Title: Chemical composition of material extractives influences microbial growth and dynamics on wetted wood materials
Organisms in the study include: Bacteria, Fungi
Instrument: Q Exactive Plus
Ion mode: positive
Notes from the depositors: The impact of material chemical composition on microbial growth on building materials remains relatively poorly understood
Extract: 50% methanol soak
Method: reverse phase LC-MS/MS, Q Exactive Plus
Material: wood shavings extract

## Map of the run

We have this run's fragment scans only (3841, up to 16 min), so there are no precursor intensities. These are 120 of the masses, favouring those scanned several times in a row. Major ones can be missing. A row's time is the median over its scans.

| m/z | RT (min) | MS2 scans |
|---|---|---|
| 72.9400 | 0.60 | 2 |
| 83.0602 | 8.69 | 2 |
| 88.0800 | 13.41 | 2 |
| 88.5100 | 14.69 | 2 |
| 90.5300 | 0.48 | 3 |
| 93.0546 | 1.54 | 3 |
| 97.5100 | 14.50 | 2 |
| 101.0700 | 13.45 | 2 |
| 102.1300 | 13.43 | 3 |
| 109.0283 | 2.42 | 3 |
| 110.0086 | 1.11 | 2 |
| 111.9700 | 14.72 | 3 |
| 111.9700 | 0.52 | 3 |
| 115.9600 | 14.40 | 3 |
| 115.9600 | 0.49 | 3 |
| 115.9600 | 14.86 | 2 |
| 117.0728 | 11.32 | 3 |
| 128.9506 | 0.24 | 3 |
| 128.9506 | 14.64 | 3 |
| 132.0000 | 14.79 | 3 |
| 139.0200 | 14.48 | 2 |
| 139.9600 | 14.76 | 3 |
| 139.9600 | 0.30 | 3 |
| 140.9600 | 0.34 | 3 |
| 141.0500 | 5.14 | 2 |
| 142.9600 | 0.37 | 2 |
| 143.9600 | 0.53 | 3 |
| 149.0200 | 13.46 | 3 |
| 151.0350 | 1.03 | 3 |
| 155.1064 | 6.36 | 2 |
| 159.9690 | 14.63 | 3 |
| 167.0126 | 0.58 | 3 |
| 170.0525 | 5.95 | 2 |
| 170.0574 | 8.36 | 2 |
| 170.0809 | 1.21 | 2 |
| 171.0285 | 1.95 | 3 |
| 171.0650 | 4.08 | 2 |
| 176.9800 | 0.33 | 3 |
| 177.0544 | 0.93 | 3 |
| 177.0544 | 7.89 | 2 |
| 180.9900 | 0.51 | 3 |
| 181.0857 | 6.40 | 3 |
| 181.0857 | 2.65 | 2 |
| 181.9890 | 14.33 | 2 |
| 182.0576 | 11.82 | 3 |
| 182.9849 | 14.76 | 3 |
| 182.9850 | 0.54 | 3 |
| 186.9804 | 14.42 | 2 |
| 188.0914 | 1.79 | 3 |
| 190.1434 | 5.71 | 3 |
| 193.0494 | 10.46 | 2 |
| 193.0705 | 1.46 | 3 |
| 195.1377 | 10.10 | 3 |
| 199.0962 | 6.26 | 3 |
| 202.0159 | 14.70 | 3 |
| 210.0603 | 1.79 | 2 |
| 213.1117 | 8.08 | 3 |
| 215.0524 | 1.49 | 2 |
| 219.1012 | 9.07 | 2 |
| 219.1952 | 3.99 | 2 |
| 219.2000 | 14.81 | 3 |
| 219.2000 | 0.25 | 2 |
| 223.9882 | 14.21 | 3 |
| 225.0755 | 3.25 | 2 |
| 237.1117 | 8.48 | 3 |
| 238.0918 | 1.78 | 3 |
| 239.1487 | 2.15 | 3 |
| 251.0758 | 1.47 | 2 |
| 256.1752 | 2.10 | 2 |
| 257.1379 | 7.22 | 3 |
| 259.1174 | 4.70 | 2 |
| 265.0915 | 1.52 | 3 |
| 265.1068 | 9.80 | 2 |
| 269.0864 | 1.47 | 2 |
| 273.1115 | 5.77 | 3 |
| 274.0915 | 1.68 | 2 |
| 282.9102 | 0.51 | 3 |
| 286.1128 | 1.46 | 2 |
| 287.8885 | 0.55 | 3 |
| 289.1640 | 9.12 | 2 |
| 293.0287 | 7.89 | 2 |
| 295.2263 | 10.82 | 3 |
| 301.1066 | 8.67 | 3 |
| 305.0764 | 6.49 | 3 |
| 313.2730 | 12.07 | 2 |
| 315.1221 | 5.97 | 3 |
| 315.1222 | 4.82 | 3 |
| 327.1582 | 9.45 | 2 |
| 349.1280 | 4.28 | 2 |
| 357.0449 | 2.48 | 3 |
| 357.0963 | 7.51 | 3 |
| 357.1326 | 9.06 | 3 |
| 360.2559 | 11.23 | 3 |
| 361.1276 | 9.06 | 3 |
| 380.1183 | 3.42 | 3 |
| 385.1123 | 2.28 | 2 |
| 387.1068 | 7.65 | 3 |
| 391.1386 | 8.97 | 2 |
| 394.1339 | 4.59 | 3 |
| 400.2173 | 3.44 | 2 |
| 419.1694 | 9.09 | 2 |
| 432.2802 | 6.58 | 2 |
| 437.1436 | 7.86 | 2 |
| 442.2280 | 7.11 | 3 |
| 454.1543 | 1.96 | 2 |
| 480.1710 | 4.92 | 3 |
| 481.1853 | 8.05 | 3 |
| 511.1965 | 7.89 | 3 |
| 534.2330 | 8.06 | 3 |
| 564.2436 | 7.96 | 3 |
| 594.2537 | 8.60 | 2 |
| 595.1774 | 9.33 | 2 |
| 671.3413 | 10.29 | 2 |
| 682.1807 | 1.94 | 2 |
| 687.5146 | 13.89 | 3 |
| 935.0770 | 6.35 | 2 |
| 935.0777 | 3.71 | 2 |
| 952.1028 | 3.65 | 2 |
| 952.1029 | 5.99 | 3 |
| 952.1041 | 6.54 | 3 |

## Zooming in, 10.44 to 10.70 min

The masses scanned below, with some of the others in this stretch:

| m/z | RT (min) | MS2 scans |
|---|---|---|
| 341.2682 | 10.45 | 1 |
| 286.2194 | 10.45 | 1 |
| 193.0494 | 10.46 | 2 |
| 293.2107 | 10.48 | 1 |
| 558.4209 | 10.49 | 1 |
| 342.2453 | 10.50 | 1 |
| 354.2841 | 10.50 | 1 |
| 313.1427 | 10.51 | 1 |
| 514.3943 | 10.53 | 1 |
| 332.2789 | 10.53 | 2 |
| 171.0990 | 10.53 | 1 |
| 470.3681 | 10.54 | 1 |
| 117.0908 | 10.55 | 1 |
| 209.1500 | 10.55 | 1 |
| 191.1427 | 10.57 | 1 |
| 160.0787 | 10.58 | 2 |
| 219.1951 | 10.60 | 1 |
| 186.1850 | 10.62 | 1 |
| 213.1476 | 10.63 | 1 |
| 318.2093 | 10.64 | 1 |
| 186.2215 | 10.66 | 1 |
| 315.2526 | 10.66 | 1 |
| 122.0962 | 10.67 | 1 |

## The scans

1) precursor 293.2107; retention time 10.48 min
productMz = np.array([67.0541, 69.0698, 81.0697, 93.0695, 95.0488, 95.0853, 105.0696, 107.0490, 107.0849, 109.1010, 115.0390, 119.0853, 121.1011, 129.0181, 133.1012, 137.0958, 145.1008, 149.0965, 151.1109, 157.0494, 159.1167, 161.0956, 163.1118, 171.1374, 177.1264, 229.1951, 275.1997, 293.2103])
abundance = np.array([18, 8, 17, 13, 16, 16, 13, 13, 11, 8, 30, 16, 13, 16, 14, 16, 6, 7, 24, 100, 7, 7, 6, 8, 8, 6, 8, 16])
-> The ion is C18H29O3+. A better scan would help confirm this.
Peaks: m/z 67.0541 C5H7+ | m/z 69.0698 C5H9+ | m/z 81.0697 C6H9+ | m/z 93.0695 C7H9+ | m/z 95.0488 C6H7O+ | m/z 95.0853 C7H11+ | m/z 105.0696 C8H9+ | m/z 107.0490 C7H7O+ | m/z 107.0849 C8H11+ | m/z 109.1010 C8H13+ | m/z 115.0390 C5H7O3+ | m/z 119.0853 C9H11+ | m/z 121.1011 C9H13+ | m/z 133.1012 C10H13+ | m/z 137.0958 C9H13O+ | m/z 145.1008 C11H13+ | m/z 149.0965 C10H13O+ | m/z 151.1109 C10H15O+ | m/z 159.1167 C12H15+ | m/z 161.0956 C11H13O+ | m/z 163.1118 C11H15O+ | m/z 171.1374 C10H19O2+ | m/z 177.1264 C12H17O+ | m/z 229.1951 C17H25+ loss of CH2O2 + H2O | m/z 275.1997 C18H27O2+ loss of H2O | m/z 293.2103 precursor
Structure candidates for C18H28O3 [M+H]+, most likely first: FA 18:4+1O, CCC=CCC1C(=O)C=CC1CCCCCCCC(=O)O, p=5% | other, p=95%

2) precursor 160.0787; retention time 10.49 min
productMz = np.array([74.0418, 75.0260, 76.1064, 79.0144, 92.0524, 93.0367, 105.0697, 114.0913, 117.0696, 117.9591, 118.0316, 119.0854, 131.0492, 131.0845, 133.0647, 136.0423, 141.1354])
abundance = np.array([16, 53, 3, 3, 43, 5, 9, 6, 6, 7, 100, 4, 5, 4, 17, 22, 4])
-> Tentative composition C7H14NOS+.
Peaks: m/z 75.0260 C3H7S+ loss of C4H7NO | m/z 92.0524 C3H10NS+ loss of C4H4O | m/z 93.0367 C3H9OS+ loss of C4H5N | m/z 114.0913 C6H12NO+ loss of CH2S | m/z 118.0316 C4H8NOS+ loss of C3H6

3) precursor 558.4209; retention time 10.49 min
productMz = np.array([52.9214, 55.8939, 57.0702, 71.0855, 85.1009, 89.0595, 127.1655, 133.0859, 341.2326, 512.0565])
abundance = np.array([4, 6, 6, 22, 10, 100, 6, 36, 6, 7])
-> [M+NH4]+ of C27H56O10; best candidate, uncertain: CCCCCCCCCOCCOCCOCCOCCOCCOCCOCCOCCOCCO. Class: Organooxygen compounds.
Peaks: m/z 57.0702 C4H9+ | m/z 71.0855 C5H11+ | m/z 85.1009 C6H13+ | m/z 89.0595 C4H9O2+ | m/z 133.0859 C6H13O3+
Structure candidates for C27H56O10 [M+NH4]+, most likely first: CCCCCCCCCOCCOCCOCCOCCOCCOCCOCCOCCOCCO, p=53% | other, p=47%

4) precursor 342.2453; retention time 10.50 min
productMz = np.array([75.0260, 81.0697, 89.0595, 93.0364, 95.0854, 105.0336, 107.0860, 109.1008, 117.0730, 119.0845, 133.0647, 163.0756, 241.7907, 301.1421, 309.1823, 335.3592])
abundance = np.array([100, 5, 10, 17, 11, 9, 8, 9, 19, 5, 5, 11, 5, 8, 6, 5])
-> Formula candidates: C19H36NO2S+, score 0.85. The first would be C19H35NO2S as [M+H]+. Under C19H36NO2S+: assigned product ions: 163.0756 C10H11O2+, 133.0647 C9H9O+, 119.0845 C9H11+, 117.0730 C6H13S+, 109.1008 C8H13+, 107.0860 C8H11+, 105.0336 C7H5O+, 95.0854 C7H11+, 93.0364 C3H9OS+, 81.0697 C6H9+, 75.0260 C3H7S+.

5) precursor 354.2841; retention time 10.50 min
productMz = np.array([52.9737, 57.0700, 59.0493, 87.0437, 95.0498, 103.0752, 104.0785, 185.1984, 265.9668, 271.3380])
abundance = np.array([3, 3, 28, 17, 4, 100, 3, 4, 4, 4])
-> Ion C17H40NO6+, likely [M+NH4]+ of C17H36O6; structure open. Class: Organooxygen compounds.
Peaks: m/z 59.0493 C3H7O+ | m/z 87.0437 C4H7O2+ | m/z 103.0752 C5H11O2+
Structure candidates for C17H36O6 [M+NH4]+, most likely first: CCCCOCCOCCOCOCCOCCOCCCC, p=42% | other, p=58%

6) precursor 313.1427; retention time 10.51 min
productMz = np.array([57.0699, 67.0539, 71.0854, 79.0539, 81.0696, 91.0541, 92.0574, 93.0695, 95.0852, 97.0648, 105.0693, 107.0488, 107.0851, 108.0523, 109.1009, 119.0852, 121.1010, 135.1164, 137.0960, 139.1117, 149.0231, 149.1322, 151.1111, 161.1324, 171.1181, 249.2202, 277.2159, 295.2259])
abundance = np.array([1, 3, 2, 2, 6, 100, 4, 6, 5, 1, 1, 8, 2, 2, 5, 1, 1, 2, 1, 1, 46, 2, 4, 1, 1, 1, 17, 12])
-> [M+H]+ of C19H20O4; probably Benzyl butyl phthalate, CCCCOC(=O)c1ccccc1C(=O)OCc1ccccc1 or a near isomer. Class: Benzene and substituted derivatives.
Peaks: m/z 81.0696 C6H9+ | m/z 91.0541 C7H7+ | m/z 93.0695 C7H9+ | m/z 95.0852 C7H11+ | m/z 107.0488 C7H7O+ | m/z 109.1009 C8H13+ | m/z 149.0231 C8H5O3+ | m/z 151.1111 C10H15O+

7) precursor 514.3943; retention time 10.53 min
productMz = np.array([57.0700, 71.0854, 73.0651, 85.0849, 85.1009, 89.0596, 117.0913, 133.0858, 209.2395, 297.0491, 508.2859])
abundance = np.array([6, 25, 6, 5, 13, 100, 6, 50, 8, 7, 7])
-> Ion C25H56NO9+, likely [M+NH4]+ of C25H52O9; structure open. Class: Organooxygen compounds.
Peaks: m/z 57.0700 C4H9+ | m/z 71.0854 C5H11+ | m/z 73.0651 C4H9O+ | m/z 85.1009 C6H13+ | m/z 89.0596 C4H9O2+ | m/z 117.0913 C6H13O2+ | m/z 133.0858 C6H13O3+
Structure candidates for C25H52O9 [M+NH4]+, most likely first: CCCCCCCCCOCCOCCOCCOCCOCCOCCOCCOCCO, p=46% | CC(C)CCCCCCOCCOCCOCCOCCOCCOCCOCCOCCO (in silico), p=3% | other, p=51%

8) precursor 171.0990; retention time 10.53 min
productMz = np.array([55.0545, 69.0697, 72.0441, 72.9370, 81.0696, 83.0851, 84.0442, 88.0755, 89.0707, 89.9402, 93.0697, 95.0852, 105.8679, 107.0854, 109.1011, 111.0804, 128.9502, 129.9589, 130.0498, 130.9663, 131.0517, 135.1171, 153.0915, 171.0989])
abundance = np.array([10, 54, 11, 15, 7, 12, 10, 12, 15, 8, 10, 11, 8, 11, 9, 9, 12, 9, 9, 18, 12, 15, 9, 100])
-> No annotation.

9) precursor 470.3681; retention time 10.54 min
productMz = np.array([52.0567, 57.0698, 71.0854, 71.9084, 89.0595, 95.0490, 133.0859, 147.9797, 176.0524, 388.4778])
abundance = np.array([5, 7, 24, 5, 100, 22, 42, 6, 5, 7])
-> [M+NH4]+ of C23H48O8; a weak lead is CCCCCCCCCOCCOCCOCCOCCOCCOCCOCCO or something close to it. Class: Organooxygen compounds.
Peaks: m/z 57.0698 C4H9+ | m/z 71.0854 C5H11+ | m/z 89.0595 C4H9O2+ | m/z 95.0490 C6H7O+ | m/z 133.0859 C6H13O3+
Structure candidates for C23H48O8 [M+NH4]+, most likely first: CCCCCCCCCOCCOCCOCCOCCOCCOCCOCCO, p=41% | CCC(C)CCCCCOCCOCCOCCOCCOCCOCCOCCO (in silico), p=3% | CC(C)CCCCCCOCCOCCOCCOCCOCCOCCOCCO (in silico), p=3% | other, p=53%

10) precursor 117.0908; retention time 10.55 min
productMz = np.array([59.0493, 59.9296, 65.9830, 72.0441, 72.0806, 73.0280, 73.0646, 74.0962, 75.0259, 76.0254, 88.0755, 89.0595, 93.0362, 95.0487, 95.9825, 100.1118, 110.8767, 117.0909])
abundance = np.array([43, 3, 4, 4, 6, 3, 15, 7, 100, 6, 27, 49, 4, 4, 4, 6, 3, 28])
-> The ion is C6H13O2+. Another ion of the same compound would help confirm this.

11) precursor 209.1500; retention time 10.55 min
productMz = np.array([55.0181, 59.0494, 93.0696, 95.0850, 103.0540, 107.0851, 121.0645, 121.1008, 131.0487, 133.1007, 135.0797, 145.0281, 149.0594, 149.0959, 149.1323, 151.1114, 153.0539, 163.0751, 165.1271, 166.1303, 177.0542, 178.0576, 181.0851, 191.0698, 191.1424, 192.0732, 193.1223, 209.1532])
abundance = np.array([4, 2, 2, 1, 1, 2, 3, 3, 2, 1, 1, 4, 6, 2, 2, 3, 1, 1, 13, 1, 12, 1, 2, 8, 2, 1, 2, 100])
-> Small ions: 133.1007 C10H13+, 59.0494 C3H7O+.

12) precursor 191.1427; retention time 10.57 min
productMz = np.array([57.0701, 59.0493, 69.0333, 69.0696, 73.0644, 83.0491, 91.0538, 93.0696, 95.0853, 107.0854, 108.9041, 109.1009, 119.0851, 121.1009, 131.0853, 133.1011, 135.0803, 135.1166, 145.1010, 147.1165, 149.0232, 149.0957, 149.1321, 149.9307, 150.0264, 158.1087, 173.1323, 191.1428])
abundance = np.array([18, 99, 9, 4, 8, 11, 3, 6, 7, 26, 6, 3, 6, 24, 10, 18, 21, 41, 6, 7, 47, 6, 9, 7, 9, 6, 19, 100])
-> The ion is C13H19O+.
Peaks: m/z 57.0701 C4H9+ | m/z 59.0493 C3H7O+ | m/z 69.0333 C4H5O+ | m/z 73.0644 C4H9O+ | m/z 83.0491 C5H7O+ | m/z 93.0696 C7H9+ loss of C6H10O | m/z 95.0853 C7H11+ loss of C6H8O | m/z 107.0854 C8H11+ loss of C5H8O | m/z 119.0851 C9H11+ loss of C4H8O | m/z 121.1009 C9H13+ loss of C4H6O | m/z 131.0853 C10H11+ loss of C3H8O | m/z 133.1011 C10H13+ loss of C3H6O | m/z 135.0803 C9H11O+ loss of C4H8 | m/z 135.1166 C10H15+ loss of C3H4O | m/z 145.1010 C11H13+ loss of C2H6O | m/z 147.1165 C11H15+ loss of C2H4O | m/z 149.0957 C10H13O+ loss of C3H6 | m/z 149.1321 C11H17+ loss of C2H2O | m/z 173.1323 C13H17+ loss of H2O | m/z 191.1428 precursor

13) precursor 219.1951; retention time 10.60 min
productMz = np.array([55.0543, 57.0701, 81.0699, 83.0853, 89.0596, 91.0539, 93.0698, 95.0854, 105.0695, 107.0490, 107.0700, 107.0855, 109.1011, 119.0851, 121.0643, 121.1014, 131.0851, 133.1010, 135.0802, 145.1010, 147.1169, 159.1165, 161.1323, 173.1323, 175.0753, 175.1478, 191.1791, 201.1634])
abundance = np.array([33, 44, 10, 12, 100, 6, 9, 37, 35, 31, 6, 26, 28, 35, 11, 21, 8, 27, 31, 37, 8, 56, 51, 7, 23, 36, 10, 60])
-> Ion C12H27O3+, likely [M+H]+ of C12H26O3; structure open.

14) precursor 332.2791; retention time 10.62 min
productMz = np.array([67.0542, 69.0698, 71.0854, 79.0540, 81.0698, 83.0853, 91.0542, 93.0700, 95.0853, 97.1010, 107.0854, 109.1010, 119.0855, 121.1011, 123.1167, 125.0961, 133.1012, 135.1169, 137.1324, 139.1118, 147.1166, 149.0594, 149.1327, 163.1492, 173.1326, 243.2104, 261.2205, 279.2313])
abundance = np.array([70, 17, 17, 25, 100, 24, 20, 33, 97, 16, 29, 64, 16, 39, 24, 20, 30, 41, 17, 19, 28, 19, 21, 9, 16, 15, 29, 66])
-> Ion C18H38NO4+, likely [M+NH4]+ of C18H34O4; structure open.
Peaks: m/z 67.0542 C5H7+ | m/z 69.0698 C5H9+ | m/z 71.0854 C5H11+ | m/z 79.0540 C6H7+ | m/z 81.0698 C6H9+ | m/z 83.0853 C6H11+ | m/z 91.0542 C7H7+ | m/z 93.0700 C7H9+ | m/z 95.0853 C7H11+ | m/z 97.1010 C7H13+ | m/z 107.0854 C8H11+ | m/z 109.1010 C8H13+ | m/z 119.0855 C9H11+ | m/z 121.1011 C9H13+ | m/z 123.1167 C9H15+ | m/z 125.0961 C8H13O+ | m/z 133.1012 C10H13+ | m/z 135.1169 C10H15+ | m/z 137.1324 C10H17+ | m/z 139.1118 C9H15O+ | m/z 147.1166 C11H15+ | m/z 149.1327 C11H17+ | m/z 173.1326 C13H17+ | m/z 243.2104 C18H27+ | m/z 261.2205 C18H29O+ | m/z 279.2313 C18H31O2+ loss of 2 H2O + NH3

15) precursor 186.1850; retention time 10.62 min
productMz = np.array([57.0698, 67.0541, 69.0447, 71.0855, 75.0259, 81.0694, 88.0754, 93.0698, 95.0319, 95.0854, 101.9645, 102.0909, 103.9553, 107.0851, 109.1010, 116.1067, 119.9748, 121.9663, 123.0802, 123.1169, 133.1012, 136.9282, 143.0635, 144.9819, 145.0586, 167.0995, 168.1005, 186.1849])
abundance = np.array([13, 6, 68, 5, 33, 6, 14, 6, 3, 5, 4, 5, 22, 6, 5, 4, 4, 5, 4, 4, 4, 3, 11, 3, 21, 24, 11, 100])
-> Tentative composition C11H24NO+. Some main peaks are unassigned, so the spectrum may be mixed.

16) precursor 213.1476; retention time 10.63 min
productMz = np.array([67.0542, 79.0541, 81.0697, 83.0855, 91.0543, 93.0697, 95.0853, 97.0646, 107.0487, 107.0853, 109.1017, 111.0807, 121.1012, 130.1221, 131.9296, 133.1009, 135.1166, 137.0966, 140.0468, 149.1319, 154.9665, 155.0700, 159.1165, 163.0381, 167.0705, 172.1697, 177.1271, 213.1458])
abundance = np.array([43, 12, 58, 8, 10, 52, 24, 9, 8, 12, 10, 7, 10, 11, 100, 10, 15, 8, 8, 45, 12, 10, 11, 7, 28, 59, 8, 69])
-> Precursor loses 3 H2O to 159.1165, CH2O2 + H2O to 149.1319. Small ions: 149.1319 C11H17+, 137.0966 C9H13O+, 135.1166 C10H15+, 121.1012 C9H13+, 111.0807 C7H11O+, 109.1017 C8H13+, 107.0853 C8H11+, 95.0853 C7H11+, 93.0697 C7H9+, 83.0855 C6H11+, 81.0697 C6H9+, 79.0541 C6H7+, 67.0542 C5H7+.

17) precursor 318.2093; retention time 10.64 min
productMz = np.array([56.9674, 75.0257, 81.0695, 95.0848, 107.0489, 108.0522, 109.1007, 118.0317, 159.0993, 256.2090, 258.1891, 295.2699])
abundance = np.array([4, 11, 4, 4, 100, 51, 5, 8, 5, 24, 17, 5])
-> Precursor loses C2H4O2 to 258.1891. Small ions: 109.1007 C8H13+.

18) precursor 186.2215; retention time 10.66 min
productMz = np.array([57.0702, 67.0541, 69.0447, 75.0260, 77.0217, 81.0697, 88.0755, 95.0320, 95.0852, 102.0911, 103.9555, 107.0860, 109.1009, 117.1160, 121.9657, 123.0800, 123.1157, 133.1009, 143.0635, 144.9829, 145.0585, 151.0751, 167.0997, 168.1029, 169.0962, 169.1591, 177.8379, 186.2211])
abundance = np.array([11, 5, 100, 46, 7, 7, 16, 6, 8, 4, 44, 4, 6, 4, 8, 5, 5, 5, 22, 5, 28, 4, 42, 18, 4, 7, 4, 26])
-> Tentative composition C12H28N+. A better scan would help confirm this. Some main peaks are unassigned, so the spectrum may be mixed.

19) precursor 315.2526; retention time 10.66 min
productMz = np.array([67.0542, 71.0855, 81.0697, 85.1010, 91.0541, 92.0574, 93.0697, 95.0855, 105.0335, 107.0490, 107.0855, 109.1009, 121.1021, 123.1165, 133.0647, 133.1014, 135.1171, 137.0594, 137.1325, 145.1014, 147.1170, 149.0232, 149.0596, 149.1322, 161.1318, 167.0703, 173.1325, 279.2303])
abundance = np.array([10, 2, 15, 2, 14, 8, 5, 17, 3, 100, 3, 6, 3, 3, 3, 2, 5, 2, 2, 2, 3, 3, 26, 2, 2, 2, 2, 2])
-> Ion C18H35O4+, likely [M+H]+ of C18H34O4; structure open. Class: Fatty Acyls.
Peaks: m/z 67.0542 C5H7+ | m/z 81.0697 C6H9+ | m/z 91.0541 C7H7+ | m/z 93.0697 C7H9+ | m/z 95.0855 C7H11+ | m/z 107.0490 C7H7O+ | m/z 109.1009 C8H13+ | m/z 135.1171 C10H15+

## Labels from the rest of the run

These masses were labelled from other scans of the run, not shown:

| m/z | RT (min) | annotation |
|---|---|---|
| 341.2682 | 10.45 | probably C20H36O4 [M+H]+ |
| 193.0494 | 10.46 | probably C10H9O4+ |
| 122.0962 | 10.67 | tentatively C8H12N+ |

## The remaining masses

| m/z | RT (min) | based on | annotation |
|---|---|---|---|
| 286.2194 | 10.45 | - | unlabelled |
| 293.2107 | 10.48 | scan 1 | probably C18H29O3+ |
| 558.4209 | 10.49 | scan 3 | tentatively CCCCCCCCCOCCOCCOCCOCCOCCOCCOCCOCCOCCO, C27H56O10 [M+NH4]+, usually a lab contaminant |
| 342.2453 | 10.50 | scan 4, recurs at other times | unlabelled (perhaps background, or a peak's tail) |
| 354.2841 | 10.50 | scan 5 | probably C17H36O6 [M+NH4]+ |
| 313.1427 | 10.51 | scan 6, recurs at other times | likely Benzyl butyl phthalate or an isomer, C19H20O4 [M+H]+, usually a lab contaminant (perhaps background, or a peak's tail) |
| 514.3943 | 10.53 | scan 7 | probably C25H52O9 [M+NH4]+ |
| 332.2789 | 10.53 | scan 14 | probably C18H34O4 [M+NH4]+ |
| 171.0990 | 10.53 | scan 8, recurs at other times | unlabelled (perhaps background, or a peak's tail) |
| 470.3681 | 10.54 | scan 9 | tentatively CCCCCCCCCOCCOCCOCCOCCOCCOCCOCCO or an isomer, C23H48O8 [M+NH4]+, usually a lab contaminant |
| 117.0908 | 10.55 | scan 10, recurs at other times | probably C6H13O2+ (perhaps background, or a peak's tail) |
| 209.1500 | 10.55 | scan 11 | unlabelled |
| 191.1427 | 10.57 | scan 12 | C13H19O+ |
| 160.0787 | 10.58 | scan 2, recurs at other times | tentatively C7H14NOS+ (perhaps background, or a peak's tail) |
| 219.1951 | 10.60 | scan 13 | probably C12H26O3 [M+H]+ |
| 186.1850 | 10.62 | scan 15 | tentatively C11H24NO+ (the spectrum may be mixed) |
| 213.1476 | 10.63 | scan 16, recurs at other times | unlabelled (perhaps background, or a peak's tail) |
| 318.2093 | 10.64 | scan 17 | unlabelled |
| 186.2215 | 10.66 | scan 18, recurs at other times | tentatively C12H28N+ (the spectrum may be mixed) (perhaps background, or a peak's tail) |
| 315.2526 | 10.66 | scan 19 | probably C18H34O4 [M+H]+ |